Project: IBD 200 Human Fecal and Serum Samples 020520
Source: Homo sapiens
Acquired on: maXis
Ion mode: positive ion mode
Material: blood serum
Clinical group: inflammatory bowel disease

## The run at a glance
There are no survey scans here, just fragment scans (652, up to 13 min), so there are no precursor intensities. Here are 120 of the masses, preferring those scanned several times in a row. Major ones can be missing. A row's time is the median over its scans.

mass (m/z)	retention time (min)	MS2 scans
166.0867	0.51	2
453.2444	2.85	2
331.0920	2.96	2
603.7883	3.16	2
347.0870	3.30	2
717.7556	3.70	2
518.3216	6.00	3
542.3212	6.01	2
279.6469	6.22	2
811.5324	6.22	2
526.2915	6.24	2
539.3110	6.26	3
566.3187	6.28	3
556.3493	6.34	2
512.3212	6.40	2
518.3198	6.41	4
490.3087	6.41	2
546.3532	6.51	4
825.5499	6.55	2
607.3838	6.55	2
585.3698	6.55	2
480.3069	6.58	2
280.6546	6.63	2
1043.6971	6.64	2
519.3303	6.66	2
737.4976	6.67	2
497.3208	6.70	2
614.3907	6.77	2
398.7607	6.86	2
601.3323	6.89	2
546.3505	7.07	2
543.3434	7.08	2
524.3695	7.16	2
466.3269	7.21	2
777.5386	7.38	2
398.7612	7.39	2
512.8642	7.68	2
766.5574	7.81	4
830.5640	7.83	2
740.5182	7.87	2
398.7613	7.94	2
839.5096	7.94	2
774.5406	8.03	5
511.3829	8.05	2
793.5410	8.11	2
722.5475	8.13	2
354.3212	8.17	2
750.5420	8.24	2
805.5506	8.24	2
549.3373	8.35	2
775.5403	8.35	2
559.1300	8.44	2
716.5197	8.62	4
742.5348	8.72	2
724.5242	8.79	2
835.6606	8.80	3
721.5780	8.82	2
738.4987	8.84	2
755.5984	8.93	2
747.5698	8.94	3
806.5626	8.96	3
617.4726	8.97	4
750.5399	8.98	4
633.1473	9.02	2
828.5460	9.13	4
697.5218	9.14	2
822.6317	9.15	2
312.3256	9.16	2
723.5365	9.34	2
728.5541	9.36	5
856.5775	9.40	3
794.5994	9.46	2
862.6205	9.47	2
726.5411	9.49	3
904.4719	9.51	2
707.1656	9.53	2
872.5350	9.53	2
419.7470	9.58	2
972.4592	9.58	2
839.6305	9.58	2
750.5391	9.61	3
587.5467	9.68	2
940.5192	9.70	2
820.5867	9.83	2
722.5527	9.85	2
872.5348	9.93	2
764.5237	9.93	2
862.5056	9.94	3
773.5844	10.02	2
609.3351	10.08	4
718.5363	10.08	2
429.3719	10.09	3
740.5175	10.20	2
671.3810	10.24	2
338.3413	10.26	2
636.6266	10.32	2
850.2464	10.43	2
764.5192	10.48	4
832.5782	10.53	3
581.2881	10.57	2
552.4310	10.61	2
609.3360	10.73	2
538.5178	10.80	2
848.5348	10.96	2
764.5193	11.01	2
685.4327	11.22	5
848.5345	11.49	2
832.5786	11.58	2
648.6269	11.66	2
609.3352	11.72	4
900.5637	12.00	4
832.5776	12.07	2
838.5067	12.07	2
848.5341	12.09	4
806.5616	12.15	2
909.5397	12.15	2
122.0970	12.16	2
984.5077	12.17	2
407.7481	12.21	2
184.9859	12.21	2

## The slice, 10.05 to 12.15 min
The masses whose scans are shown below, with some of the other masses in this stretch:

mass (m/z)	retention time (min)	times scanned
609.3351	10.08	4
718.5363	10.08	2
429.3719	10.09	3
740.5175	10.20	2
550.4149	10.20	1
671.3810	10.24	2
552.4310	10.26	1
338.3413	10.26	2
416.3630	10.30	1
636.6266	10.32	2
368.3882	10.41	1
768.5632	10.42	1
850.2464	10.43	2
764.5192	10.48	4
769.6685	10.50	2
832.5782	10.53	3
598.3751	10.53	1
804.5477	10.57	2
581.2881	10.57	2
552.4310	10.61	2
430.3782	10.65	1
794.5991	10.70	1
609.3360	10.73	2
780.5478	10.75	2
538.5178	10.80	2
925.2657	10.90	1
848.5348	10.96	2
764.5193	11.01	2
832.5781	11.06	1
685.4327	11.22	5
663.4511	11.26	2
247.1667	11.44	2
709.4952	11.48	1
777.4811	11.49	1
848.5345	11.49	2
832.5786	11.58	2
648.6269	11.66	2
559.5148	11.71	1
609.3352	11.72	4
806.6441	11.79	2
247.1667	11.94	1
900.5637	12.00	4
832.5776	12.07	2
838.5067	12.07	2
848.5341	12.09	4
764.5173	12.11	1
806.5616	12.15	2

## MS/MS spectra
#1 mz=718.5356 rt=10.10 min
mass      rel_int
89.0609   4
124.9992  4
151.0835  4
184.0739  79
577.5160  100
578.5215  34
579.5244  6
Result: The ion is C39H77NO8P+. Likely class: Glycerophospholipids.

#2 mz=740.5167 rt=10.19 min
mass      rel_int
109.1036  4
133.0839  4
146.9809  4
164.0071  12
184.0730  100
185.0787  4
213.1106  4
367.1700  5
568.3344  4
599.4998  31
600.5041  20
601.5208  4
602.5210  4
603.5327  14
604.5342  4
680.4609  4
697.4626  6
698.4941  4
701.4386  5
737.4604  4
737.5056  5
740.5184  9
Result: Best ion formula, uncertain: C41H75NO8P+. Likely class: Glycerophospholipids.
Annotated peaks:
600.5041 = C38H66NO4+

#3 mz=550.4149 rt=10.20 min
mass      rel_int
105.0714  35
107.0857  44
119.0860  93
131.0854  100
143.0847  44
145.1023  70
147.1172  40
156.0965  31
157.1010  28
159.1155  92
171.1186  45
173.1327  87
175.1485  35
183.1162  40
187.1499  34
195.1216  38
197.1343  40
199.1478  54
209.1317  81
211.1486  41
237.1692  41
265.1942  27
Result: Small ions: 171.1186 C13H15+, 105.0714 C8H9+. No formula scored well. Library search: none.

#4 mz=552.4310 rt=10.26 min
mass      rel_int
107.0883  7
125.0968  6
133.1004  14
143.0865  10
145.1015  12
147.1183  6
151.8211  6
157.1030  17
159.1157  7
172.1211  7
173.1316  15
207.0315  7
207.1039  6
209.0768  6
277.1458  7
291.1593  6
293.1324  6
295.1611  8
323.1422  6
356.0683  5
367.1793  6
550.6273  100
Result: Small ions: 157.1030 C12H13+, 147.1183 C11H15+. No formula scored well. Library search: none.

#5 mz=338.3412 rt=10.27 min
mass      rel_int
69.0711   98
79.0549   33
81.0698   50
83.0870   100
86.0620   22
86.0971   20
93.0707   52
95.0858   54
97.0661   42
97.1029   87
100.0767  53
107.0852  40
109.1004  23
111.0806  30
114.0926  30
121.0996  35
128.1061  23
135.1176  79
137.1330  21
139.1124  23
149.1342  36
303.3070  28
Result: Tentative: FA 22:1 amide (C22H43NO, [M+H]+). Double-bond position and branching are not determined. (fatty acid amide).
Annotated peaks:
69.0711 = C5H9+
81.0698 = C6H9+
83.0870 = C6H11+
86.0620 = C4H8NO+
93.0707 = C7H9+
95.0858 = C7H11+
97.0661 = C6H9O+
97.1029 = C7H13+
100.0767 = C5H10NO+
107.0852 = C8H11+
111.0806 = C7H11O+
114.0926 = C6H12NO+
135.1176 = C10H15+
137.1330 = C10H17+
139.1124 = C9H15O+
149.1342 = C11H17+
303.3070 = C22H39+ (H2O + NH3 lost)

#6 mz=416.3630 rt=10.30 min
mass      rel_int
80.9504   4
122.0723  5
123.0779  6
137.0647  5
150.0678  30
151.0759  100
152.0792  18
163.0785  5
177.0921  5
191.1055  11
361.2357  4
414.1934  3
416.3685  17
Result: Tentative formulas, best first: C26H46N3O+ 0.23. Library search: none.

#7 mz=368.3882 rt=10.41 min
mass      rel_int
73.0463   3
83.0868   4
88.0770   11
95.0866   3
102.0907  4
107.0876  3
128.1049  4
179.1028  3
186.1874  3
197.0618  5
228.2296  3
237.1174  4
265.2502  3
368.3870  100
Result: Small ions: 107.0876 C8H11+, 95.0866 C7H11+, 88.0770 C4H10NO+, 83.0868 C6H11+. No formula scored well. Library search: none.

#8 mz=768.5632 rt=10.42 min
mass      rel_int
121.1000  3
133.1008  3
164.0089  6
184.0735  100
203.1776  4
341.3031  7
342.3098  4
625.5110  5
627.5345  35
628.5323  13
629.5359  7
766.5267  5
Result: A weak lead: SM 37:6;O3, C42H75N2O7P, [M+NH4]+.
Annotated peaks:
203.1776 = C10H23N2O2+

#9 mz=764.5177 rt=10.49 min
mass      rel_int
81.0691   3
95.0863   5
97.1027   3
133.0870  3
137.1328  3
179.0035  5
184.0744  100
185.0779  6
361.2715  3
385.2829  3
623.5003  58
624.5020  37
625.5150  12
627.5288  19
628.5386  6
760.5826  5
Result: Best ion formula, uncertain: C43H75NO8P+. Likely class: Glycerophospholipids.
Annotated peaks:
95.0863 = C7H11+
628.5386 = C40H70NO4+

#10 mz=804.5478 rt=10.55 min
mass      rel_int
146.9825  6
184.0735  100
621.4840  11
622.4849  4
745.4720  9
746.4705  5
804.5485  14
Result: Likely the lipid PC 38:7 (C46H78NO8P, [M+H]+). A better scan would help confirm this.

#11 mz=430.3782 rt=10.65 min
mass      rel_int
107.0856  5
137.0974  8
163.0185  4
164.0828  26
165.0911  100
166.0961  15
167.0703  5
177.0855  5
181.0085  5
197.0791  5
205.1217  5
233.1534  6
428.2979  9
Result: Best ion formula, uncertain: C29H49O2+. The selected precursor is its M+1 isotope peak.

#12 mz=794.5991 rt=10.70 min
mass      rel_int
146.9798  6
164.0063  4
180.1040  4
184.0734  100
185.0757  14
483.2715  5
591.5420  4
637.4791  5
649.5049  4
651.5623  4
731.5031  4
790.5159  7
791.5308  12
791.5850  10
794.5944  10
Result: Likely formula C46H84NO7P ([M+H]+, ion C46H85NO7P+). Likely class: Glycerophospholipids.
Annotated peaks:
180.1040 = C10H14NO2+

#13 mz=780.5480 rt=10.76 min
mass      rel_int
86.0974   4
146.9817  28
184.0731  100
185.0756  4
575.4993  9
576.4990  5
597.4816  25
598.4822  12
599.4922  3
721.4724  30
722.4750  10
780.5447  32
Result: Best ion formula, uncertain: C42H80NNaO8P+. Likely class: Glycerophospholipids.

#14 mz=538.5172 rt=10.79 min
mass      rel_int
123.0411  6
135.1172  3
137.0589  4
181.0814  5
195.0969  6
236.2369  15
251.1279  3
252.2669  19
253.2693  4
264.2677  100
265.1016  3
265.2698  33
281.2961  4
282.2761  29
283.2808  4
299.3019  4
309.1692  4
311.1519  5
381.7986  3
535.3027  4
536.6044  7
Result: The ion is C34H68NO3+. A better scan would help confirm this.

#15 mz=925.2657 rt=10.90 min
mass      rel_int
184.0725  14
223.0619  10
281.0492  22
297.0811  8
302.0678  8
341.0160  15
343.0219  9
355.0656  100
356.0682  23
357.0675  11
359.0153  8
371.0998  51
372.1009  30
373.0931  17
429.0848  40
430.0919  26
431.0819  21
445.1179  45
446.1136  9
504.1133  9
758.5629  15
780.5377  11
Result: Reads as siloxane background ion. A better scan would help confirm this.

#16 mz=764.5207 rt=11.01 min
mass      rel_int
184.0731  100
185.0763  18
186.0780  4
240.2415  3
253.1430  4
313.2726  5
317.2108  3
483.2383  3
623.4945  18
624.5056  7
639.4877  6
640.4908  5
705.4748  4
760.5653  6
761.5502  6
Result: Best ion formula, uncertain: C43H75NO8P+. Likely class: Glycerophospholipids.
Annotated peaks:
640.4908 = C40H67NO3P+

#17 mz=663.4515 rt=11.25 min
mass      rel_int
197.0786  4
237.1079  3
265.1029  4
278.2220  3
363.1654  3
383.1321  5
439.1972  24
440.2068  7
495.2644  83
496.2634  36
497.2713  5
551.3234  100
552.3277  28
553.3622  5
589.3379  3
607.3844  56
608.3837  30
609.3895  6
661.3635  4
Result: Best ion formula, uncertain: C42H64O4P+. A better scan would help confirm this.

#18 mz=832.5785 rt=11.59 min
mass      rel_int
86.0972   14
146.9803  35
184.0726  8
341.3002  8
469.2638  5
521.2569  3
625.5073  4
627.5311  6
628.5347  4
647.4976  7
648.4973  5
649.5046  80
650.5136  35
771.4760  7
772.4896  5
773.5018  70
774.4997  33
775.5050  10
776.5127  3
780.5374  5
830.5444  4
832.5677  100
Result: Best ion formula, uncertain: C46H84NNaO8P+.

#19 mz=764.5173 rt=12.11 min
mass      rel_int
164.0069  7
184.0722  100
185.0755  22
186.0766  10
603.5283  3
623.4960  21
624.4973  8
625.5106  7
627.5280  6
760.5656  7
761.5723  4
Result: Best ion formula, uncertain: C43H75NO8P+. A better scan would help confirm this.

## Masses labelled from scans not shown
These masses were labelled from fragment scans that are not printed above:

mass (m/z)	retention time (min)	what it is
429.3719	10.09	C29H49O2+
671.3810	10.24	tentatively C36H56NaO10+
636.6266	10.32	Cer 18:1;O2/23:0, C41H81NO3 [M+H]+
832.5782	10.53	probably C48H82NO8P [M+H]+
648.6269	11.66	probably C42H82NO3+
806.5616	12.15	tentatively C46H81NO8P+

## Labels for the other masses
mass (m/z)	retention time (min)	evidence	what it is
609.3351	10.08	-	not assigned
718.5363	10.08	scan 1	C39H77NO8P+
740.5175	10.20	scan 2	tentatively C41H75NO8P+
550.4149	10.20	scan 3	not assigned
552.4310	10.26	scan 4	not assigned
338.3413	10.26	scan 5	tentatively FA 22:1 amide or an isomer, C22H43NO [M+H]+, usually a lab contaminant
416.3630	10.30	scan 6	not assigned
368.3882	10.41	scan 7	not assigned
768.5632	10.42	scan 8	tentatively SM 37:6;O3, C42H75N2O7P [M+NH4]+
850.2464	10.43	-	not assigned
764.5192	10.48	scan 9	tentatively C43H75NO8P+
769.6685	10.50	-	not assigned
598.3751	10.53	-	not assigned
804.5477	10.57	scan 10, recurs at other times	likely PC 38:7, C46H78NO8P [M+H]+ (perhaps background, or a peak's tail)
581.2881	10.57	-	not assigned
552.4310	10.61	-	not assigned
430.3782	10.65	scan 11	perhaps an isotope peak of C29H49O2+
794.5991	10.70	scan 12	probably C46H84NO7P [M+H]+
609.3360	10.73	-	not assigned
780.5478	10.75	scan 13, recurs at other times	tentatively C42H80NNaO8P+ (perhaps background, or a peak's tail)
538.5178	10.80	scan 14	probably C34H68NO3+
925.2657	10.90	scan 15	probably a siloxane background ion
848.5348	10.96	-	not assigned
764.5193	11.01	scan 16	tentatively C43H75NO8P+
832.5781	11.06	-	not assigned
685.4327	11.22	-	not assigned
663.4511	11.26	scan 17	tentatively C42H64O4P+
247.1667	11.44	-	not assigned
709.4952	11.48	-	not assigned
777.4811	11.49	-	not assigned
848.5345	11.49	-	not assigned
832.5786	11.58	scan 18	tentatively C46H84NNaO8P+
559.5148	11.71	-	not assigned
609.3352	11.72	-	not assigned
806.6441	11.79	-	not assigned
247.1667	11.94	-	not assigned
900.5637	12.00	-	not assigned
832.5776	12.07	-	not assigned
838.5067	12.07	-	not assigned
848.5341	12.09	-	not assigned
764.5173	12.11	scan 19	tentatively C43H75NO8P+